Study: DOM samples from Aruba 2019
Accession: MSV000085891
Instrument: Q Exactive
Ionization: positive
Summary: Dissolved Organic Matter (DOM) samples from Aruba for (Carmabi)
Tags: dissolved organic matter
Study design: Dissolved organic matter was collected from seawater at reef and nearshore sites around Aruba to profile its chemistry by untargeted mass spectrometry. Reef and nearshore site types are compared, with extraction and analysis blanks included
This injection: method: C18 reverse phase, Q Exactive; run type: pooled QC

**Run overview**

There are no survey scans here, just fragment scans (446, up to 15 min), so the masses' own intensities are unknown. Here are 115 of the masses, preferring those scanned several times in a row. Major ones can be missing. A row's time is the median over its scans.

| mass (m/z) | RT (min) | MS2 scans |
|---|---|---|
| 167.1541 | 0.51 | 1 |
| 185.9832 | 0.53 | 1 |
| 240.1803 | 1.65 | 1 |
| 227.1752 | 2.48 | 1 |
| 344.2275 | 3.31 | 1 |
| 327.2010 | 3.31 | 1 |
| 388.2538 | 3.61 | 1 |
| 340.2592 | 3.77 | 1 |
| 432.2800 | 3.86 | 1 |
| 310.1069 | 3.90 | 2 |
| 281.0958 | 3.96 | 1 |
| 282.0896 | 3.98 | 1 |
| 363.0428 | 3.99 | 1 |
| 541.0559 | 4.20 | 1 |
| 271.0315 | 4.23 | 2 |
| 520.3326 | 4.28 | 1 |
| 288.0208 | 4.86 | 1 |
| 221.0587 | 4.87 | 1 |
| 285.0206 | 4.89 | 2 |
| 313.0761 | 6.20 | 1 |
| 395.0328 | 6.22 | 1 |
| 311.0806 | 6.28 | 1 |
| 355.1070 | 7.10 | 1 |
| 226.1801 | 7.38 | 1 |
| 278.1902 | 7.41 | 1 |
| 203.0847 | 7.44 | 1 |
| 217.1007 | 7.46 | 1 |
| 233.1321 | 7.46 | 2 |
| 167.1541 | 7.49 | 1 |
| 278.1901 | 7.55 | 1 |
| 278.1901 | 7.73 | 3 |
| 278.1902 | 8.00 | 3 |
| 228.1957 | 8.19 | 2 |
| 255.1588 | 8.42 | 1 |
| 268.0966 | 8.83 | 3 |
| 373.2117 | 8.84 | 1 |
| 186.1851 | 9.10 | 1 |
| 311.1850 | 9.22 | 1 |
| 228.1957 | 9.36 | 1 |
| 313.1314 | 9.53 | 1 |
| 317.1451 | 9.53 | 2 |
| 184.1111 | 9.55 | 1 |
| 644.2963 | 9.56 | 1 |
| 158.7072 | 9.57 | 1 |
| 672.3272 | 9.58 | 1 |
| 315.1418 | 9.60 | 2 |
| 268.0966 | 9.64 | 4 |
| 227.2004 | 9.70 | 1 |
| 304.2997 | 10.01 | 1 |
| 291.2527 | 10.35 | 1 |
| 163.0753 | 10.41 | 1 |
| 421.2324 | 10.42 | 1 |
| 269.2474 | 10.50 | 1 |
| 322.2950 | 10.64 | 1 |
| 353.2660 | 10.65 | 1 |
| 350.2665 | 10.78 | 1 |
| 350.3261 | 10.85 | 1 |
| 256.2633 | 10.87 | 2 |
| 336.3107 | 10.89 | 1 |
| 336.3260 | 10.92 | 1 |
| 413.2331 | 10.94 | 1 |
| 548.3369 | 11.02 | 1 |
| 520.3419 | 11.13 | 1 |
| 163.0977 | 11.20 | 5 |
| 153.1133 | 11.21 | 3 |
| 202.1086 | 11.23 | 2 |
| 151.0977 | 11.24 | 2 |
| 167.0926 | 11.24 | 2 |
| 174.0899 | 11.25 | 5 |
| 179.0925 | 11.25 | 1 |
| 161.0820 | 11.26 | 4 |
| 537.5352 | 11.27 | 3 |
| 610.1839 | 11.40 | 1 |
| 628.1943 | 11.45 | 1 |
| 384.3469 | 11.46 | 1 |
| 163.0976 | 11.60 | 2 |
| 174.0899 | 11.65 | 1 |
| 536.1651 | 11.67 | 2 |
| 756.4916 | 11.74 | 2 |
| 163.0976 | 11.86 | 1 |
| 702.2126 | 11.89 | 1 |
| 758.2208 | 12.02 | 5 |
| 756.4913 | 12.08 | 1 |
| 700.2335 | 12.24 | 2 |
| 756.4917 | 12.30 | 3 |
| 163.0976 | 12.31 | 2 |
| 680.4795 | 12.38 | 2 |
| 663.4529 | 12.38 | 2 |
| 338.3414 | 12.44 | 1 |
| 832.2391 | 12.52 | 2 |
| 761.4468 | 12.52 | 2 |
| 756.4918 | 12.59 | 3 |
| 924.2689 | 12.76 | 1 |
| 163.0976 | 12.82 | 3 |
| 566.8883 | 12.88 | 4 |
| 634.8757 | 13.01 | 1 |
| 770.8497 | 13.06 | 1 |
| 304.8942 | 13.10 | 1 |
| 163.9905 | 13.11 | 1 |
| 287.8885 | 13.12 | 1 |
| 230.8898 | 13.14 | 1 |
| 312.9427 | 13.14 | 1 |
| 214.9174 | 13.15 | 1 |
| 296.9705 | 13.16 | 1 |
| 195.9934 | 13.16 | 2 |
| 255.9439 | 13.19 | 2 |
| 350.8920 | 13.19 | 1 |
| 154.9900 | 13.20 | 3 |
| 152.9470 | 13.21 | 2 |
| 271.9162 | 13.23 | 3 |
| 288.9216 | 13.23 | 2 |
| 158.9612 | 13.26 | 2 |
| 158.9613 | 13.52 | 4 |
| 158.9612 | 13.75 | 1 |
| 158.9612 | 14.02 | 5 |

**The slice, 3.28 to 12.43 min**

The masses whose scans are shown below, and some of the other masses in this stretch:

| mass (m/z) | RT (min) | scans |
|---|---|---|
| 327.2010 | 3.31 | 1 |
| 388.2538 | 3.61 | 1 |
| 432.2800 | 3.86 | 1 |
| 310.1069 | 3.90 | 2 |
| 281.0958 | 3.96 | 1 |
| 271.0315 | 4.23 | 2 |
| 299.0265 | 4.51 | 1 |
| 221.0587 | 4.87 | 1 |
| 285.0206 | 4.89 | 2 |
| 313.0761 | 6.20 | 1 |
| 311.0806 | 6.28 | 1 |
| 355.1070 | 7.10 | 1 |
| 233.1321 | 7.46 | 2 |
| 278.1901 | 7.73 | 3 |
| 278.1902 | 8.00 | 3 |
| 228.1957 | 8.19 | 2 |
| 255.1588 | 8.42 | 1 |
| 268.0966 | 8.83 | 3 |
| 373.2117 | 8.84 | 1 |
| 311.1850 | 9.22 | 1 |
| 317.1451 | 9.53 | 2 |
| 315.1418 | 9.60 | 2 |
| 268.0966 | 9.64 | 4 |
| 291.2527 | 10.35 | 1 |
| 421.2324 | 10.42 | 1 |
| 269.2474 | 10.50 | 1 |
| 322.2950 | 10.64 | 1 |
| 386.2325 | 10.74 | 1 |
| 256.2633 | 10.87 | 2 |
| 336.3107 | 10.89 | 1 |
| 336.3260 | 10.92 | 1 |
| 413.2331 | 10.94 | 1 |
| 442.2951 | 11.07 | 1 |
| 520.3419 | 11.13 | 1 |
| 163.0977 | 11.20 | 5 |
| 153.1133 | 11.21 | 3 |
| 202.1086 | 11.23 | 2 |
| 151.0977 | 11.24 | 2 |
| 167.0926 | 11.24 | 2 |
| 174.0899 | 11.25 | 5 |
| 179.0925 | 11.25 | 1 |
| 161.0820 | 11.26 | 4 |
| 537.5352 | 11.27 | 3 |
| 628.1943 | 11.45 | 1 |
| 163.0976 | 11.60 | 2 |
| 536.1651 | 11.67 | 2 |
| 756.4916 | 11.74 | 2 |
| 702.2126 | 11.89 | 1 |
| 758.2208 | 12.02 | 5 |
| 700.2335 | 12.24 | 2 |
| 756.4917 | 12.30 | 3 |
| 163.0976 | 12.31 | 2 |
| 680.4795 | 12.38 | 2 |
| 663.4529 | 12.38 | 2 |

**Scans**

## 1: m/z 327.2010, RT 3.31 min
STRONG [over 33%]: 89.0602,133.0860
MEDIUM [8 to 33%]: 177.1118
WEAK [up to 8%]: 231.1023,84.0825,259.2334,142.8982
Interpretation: [M+H]+ of C14H30O8: heptaethylene glycol, OCCOCCOCCOCCOCCOCCOCCO.
Peaks:
  177.1118: C8H17O4+
  133.0860: C6H13O3+
  89.0602: C4H9O2+
Ranked candidates for C14H30O8 [M+H]+:
  heptaethylene glycol, OCCOCCOCCOCCOCCOCCOCCO: 0.96
  not listed: 0.04

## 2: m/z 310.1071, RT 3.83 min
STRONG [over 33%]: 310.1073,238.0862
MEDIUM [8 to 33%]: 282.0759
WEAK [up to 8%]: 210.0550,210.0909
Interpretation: Tentative composition C18H16NO4+.
Peaks:
  310.1073: C18H16NO4+ precursor
  282.0759: C16H12NO4+ (C2H4 lost)
  238.0862: C15H12NO2+ (C3H4O2 lost)
  210.0550: C13H8NO2+

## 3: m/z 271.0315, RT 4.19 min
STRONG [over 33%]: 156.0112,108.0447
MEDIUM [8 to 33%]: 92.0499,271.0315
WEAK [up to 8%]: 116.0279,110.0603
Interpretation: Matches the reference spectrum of sulfamethizole. Formula C9H10N4O2S2, ion [M+H]+, structure Cc1nnc(NS(=O)(=O)c2ccc(N)cc2)s1.
Peaks:
  271.0315: C9H11N4O2S2+ precursor
  156.0112: C6H6NO2S+
  116.0279: C3H6N3S+
  110.0603: C6H8NO+
  108.0447: C6H6NO+
  92.0499: C6H6N+

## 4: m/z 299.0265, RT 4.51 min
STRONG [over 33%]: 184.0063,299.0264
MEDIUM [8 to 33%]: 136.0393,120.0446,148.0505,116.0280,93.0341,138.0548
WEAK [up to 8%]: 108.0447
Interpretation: Ion C10H11N4O3S2+, likely [M+H]+ of C10H10N4O3S2; structure open.
Peaks:
  299.0264: C10H11N4O3S2+ precursor
  184.0063: C7H6NO3S+
  148.0505: C7H6N3O+
  138.0548: C7H8NO2+
  136.0393: C7H6NO2+
  120.0446: C7H6NO+
  116.0280: C3H6N3S+
  108.0447: C6H6NO+
  93.0341: C6H5O+
Ranked candidates for C10H10N4O3S2 [M+H]+:
  Cc1nnc(NS(=O)(=O)c2ccc(NC=O)cc2)s1 (in silico): 0.22
  not listed: 0.78

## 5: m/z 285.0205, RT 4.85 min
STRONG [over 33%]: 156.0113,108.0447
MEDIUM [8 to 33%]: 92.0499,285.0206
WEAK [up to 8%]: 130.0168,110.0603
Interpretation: Sulfachloropyridazine, C10H9ClN4O2S, [M+H]+, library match (level 2). SMILES Nc1ccc(S(=O)(=O)Nc2ccc(Cl)nn2)cc1 No standard was run, so an isomer is possible.
Peaks:
  285.0206: C10H10ClN4O2S+ precursor
  156.0113: C6H6NO2S+
  130.0168: C4H5ClN3+
  110.0603: C6H8NO+
  108.0447: C6H6NO+
  92.0499: C6H6N+

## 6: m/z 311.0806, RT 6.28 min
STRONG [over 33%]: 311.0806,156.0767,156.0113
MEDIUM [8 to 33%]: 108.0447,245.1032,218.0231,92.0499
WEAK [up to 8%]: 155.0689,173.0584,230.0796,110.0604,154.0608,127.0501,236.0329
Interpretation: Level 2: Sulfadimethoxine | C12H14N4O4S | [M+H]+ | COc1cc(NS(=O)(=O)c2ccc(N)cc2)nc(OC)n1.
Peaks:
  311.0806: C12H15N4O4S+ precursor
  245.1032: C12H13N4O2+ (H2O2S lost)
  218.0231: C6H8N3O4S+ (C6H7N lost)
  156.0767: C6H10N3O2+
  156.0113: C6H6NO2S+
  154.0608: C6H8N3O2+
  127.0501: C5H7N2O2+
  110.0604: C6H8NO+
  108.0447: C6H6NO+
  92.0499: C6H6N+

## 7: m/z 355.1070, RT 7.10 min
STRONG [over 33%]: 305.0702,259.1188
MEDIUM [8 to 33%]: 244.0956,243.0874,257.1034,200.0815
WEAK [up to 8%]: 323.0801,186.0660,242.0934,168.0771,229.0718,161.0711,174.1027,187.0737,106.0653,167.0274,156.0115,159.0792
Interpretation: Ion C14H19N4O5S+, likely [M+H]+ of C14H18N4O5S; structure open.
Peaks:
  305.0702: C13H13N4O3S+
  259.1188: C13H15N4O2+ (CH4O3S lost)
  257.1034: C13H13N4O2+
  244.0956: C12H12N4O2+•
  243.0874: C12H11N4O2+
  242.0934: C13H12N3O2+
  229.0718: C11H9N4O2+
  200.0815: C11H10N3O+
  186.0660: C10H8N3O+
  168.0771: C7H10N3O2+
  161.0711: C9H9N2O+

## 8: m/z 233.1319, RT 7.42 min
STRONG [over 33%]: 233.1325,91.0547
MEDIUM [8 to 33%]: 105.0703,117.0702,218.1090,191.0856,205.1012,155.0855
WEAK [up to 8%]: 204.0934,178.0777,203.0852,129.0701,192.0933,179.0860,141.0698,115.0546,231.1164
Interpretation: Composition C18H17+; not identified further.
Peaks:
  233.1325: C18H17+ precursor
  218.1090: C17H14+•
  205.1012: C16H13+ (C2H4 lost)
  204.0934: C16H12+•
  203.0852: C16H11+ (C2H6 lost)
  191.0856: C15H11+ (C3H6 lost)
  155.0855: C12H11+ (C6H6 lost)
  129.0701: C10H9+
  117.0702: C9H9+
  105.0703: C8H9+
  91.0547: C7H7+

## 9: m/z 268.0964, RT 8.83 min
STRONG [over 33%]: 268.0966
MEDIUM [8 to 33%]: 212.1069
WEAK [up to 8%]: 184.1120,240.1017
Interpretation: Composition C16H14NO3+; not identified further.
Peaks:
  268.0966: C16H14NO3+ precursor
  240.1017: C15H14NO2+ (CO lost)
  212.1069: C14H14NO+ (C2O2 lost)
  184.1120: C13H14N+ (C3O3 lost)

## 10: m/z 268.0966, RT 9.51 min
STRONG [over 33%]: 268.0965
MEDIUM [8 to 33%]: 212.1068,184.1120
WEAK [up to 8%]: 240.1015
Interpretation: Composition C16H14NO3+; not identified further. Class: Coumarins and derivatives.
Peaks:
  268.0965: C16H14NO3+ precursor
  212.1068: C14H14NO+ (C2O2 lost)
  184.1120: C13H14N+ (C3O3 lost)

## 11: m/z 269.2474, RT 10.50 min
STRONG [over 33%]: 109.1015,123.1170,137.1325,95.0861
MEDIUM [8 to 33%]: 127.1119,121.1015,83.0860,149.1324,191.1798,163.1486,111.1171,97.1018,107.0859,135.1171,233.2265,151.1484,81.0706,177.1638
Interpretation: Ion C17H33O2+, likely [M+H]+ of C17H32O2; structure open.
Peaks:
  233.2265: C17H29+ (2 H2O lost)
  191.1798: C14H23+
  151.1484: C11H19+
  137.1325: C10H17+
  135.1171: C10H15+
  127.1119: C8H15O+
  123.1170: C9H15+
  121.1015: C9H13+
  111.1171: C8H15+
  109.1015: C8H13+
  107.0859: C8H11+
  97.1018: C7H13+
  95.0861: C7H11+
  83.0860: C6H11+
  81.0706: C6H9+

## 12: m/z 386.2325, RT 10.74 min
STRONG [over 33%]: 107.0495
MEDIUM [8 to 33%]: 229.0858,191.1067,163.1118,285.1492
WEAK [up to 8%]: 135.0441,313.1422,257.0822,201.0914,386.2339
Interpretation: Composition C23H32NO4+; not identified further.
Peaks:
  386.2339: C23H32NO4+ precursor
  285.1492: C18H21O3+
  257.0822: C15H13O4+
  229.0858: C14H13O3+
  191.1067: C12H15O2+
  163.1118: C11H15O+
  135.0441: C8H7O2+
  107.0495: C7H7O+

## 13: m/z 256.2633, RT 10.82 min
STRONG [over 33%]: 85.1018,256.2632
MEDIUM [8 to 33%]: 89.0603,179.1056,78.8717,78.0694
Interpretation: Composition C16H34NO+; not identified further.
Peaks:
  256.2632: C16H34NO+ precursor
  85.1018: C6H13+

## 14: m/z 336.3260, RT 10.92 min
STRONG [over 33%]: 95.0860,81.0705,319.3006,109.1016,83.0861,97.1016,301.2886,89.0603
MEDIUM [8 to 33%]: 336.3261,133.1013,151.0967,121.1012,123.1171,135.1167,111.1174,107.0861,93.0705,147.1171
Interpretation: Ion C22H42NO+, likely [M+H]+ of C22H41NO; structure open.
Peaks:
  336.3261: C22H42NO+ precursor
  319.3006: C22H39O+ (NH3 lost)
  147.1171: C11H15+
  135.1167: C10H15+
  133.1013: C10H13+
  123.1171: C9H15+
  121.1012: C9H13+
  111.1174: C8H15+
  109.1016: C8H13+
  107.0861: C8H11+
  97.1016: C7H13+
  95.0860: C7H11+
  93.0705: C7H9+
  83.0861: C6H11+
  81.0705: C6H9+

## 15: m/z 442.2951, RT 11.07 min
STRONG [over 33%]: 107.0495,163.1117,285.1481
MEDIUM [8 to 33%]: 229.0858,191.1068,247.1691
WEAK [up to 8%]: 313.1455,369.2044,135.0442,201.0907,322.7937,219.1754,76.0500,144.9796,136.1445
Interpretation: Ion C27H40NO4+, likely [M+NH4]+ of C27H36O4; structure open.
Peaks:
  247.1691: C16H23O2+
  229.0858: C14H13O3+
  201.0907: C13H13O2+
  191.1068: C12H15O2+
  163.1117: C11H15O+
  135.0442: C8H7O2+
  107.0495: C7H7O+

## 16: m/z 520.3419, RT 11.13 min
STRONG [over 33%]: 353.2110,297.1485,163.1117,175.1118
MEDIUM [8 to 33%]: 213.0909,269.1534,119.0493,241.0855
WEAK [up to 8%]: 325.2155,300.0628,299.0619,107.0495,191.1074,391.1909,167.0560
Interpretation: Ion C33H46NO4+, likely [M+NH4]+ of C33H42O4; structure open.
Peaks:
  353.2110: C23H29O3+
  297.1485: C19H21O3+
  269.1534: C18H21O2+
  213.0909: C14H13O2+
  175.1118: C12H15O+
  163.1117: C11H15O+
  119.0493: C8H7O+

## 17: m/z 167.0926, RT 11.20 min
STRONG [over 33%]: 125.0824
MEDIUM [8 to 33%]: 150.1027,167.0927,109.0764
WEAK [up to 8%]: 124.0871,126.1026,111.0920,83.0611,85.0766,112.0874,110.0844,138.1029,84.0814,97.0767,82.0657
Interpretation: Ion C7H11N4O+, likely [M+H]+ of C7H10N4O; structure open.
Peaks:
  167.0927: C7H11N4O+ precursor
  125.0824: C5H9N4+ (C2H2O lost)
  124.0871: C6H10N3+ (HNCO lost)
  109.0764: C6H9N2+ (CH2N2O lost)
Ranked candidates for C7H10N4O [M+H]+:
  CC(=O)Nc1nc(C)nc(C)n1 (in silico): 0.06
  CC(=O)Nc1nnc(C)c(C)n1 (in silico): 0.05
  N-[6-(methylamino)pyrimidin-4-yl]acetamide, CNc1cc(NC(C)=O)ncn1: 0.04
  not listed: 0.85

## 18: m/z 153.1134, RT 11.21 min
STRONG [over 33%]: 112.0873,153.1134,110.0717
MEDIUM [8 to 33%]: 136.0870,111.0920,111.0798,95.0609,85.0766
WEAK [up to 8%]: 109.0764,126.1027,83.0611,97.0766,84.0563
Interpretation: Composition C7H13N4+; not identified further.
Peaks:
  153.1134: C7H13N4+ precursor
  136.0870: C7H10N3+ (NH3 lost)
  112.0873: C5H10N3+ (C2H3N lost)
  111.0920: C6H11N2+ (CH2N2 lost)
  110.0717: C5H8N3+ (C2H5N lost)
  109.0764: C6H9N2+ (CH4N2 lost)
  95.0609: C5H7N2+ (C2H6N2 lost)
  85.0766: C4H9N2+ (C3H4N2 lost)

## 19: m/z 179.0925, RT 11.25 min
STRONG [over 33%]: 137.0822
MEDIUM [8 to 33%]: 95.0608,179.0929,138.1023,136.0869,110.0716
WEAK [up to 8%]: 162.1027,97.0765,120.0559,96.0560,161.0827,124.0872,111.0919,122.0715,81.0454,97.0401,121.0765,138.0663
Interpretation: Composition C8H11N4O+; not identified further.
Peaks:
  179.0929: C8H11N4O+ precursor
  161.0827: C8H9N4+ (H2O lost)
  137.0822: C6H9N4+ (C2H2O lost)
  136.0869: C7H10N3+ (HNCO lost)
  124.0872: C6H10N3+ (C2HNO lost)
  120.0559: C6H6N3+ (C2H5NO lost)
  110.0716: C5H8N3+ (C3H3NO lost)
  97.0765: C5H9N2+ (C3H2N2O lost)
  96.0560: C4H6N3+ (C4H5NO lost)
  95.0608: C5H7N2+ (C3H4N2O lost)

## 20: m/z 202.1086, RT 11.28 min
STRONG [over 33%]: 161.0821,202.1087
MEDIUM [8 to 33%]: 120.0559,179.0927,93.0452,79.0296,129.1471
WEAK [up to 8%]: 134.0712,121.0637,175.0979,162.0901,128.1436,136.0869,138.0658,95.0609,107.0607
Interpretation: Composition C10H12N5+; not identified further.
Peaks:
  202.1087: C10H12N5+ precursor
  175.0979: C9H11N4+ (HCN lost)
  161.0821: C8H9N4+ (C2H3N lost)
  134.0712: C7H8N3+ (C3H4N2 lost)
  120.0559: C6H6N3+ (C4H6N2 lost)
  93.0452: C5H5N2+
  79.0296: C4H3N2+

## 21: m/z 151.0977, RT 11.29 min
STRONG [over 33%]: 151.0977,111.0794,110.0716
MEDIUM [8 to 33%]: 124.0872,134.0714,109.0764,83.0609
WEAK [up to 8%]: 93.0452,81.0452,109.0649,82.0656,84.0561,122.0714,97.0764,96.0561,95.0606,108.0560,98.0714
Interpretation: Composition C7H11N4+; not identified further.
Peaks:
  151.0977: C7H11N4+ precursor
  134.0714: C7H8N3+ (NH3 lost)
  124.0872: C6H10N3+ (HCN lost)
  110.0716: C5H8N3+ (C2H3N lost)
  109.0764: C6H9N2+ (CH2N2 lost)
  93.0452: C5H5N2+ (C2H6N2 lost)
  83.0609: C4H7N2+ (C3H4N2 lost)
  82.0656: C5H8N+ (C2H3N3 lost)
  81.0452: C4H5N2+ (C3H6N2 lost)

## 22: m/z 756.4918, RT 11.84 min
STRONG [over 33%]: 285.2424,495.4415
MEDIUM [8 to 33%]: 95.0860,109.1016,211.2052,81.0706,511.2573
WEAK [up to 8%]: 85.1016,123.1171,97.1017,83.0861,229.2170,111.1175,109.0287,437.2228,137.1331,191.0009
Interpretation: Lipid: SQDG 14:0_14:0 (C37H70O12S, [M+NH4]+).
Peaks:
  511.2573: C23H43O10S+
  495.4415: C31H59O4+
  285.2424: C17H33O3+
  123.1171: C9H15+
  109.1016: C8H13+
  97.1017: C7H13+
  95.0860: C7H11+
  85.1016: C6H13+
  83.0861: C6H11+
  81.0706: C6H9+

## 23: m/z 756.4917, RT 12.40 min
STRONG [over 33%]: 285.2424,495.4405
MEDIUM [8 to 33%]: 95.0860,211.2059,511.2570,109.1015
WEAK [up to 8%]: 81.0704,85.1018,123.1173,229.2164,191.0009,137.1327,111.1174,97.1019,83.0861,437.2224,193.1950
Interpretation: SQDG 14:0_14:0, C37H70O12S, [M+NH4]+; sulfoquinovosyldiacylglycerol by its class-specific fragments.
Peaks:
  511.2570: C23H43O10S+
  495.4405: C31H59O4+
  285.2424: C17H33O3+
  229.2164: C14H29O2+
  211.2059: C14H27O+
  123.1173: C9H15+
  109.1015: C8H13+
  95.0860: C7H11+
  85.1018: C6H13+
  81.0704: C6H9+

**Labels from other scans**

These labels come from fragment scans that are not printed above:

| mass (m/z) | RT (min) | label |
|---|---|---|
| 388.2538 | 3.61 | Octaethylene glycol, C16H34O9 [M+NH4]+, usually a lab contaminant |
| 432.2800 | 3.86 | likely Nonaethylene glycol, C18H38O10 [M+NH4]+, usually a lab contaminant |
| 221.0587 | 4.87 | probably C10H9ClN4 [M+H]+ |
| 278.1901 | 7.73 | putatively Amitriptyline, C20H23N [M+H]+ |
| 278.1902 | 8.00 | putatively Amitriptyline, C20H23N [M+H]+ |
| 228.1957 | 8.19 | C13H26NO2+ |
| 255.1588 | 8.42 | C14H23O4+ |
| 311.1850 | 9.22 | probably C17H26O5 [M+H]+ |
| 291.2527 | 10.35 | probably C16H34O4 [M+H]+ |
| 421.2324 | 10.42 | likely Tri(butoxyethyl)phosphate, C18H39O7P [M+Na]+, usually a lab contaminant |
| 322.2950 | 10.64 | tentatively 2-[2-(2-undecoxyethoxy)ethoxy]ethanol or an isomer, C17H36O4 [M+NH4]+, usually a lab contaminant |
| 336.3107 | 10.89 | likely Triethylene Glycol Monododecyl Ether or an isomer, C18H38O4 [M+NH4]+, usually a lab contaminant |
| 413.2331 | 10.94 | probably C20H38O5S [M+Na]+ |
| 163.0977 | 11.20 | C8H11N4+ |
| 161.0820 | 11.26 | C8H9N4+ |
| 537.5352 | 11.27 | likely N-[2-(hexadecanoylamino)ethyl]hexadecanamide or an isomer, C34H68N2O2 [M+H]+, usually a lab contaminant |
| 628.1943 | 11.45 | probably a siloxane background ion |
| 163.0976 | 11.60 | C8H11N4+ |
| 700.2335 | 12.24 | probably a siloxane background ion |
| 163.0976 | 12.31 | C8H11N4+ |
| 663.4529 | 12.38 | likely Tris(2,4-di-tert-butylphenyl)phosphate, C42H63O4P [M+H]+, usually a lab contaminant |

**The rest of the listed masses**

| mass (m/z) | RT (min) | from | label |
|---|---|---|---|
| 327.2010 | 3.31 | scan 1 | heptaethylene glycol, C14H30O8 [M+H]+, usually a lab contaminant |
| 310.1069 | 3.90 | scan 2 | tentatively C18H16NO4+ |
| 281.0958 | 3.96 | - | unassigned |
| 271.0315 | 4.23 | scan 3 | putatively sulfamethizole, C9H10N4O2S2 [M+H]+, often an added standard |
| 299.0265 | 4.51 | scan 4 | probably C10H10N4O3S2 [M+H]+ |
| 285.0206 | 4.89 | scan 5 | putatively Sulfachloropyridazine, C10H9ClN4O2S [M+H]+, often an added standard |
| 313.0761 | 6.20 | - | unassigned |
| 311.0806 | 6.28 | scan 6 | putatively Sulfadimethoxine, C12H14N4O4S [M+H]+, often an added standard |
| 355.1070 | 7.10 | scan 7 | probably C14H18N4O5S [M+H]+ |
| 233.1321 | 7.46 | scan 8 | C18H17+ |
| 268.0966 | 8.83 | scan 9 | C16H14NO3+ |
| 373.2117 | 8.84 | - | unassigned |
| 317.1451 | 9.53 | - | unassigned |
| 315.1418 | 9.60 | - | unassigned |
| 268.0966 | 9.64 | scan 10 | C16H14NO3+ |
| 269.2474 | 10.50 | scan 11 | probably C17H32O2 [M+H]+ |
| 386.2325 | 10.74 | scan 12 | C23H32NO4+ |
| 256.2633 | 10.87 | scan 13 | C16H34NO+ |
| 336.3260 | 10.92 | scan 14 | probably C22H41NO [M+H]+ |
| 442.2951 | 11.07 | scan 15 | probably C27H36O4 [M+NH4]+ |
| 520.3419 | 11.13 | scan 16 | probably C33H42O4 [M+NH4]+ |
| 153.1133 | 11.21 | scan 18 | C7H13N4+ |
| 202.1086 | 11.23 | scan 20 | C10H12N5+ |
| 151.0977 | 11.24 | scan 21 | C7H11N4+ |
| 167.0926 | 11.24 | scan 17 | probably C7H10N4O [M+H]+ |
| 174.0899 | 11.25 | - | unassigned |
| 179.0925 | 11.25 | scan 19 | C8H11N4O+ |
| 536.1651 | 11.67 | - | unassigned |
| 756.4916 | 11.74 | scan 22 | SQDG 14:0_14:0, C37H70O12S [M+NH4]+ |
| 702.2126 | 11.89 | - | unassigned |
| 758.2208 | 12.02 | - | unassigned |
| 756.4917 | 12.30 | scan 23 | SQDG 14:0_14:0, C37H70O12S [M+NH4]+ |
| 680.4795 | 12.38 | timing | probably [M+NH4]+ of the molecule that gives 663.4529 (likely Tris(2,4-di-tert-butylphenyl)phosphate), usually a lab contaminant |

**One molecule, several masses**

- At 12.38 min, 2 masses probably come from one molecule, likely Tris(2,4-di-tert-butylphenyl)phosphate (C42H63O4P), usually a lab contaminant: 663.4529 [M+H]+ and 680.4795 [M+NH4]+.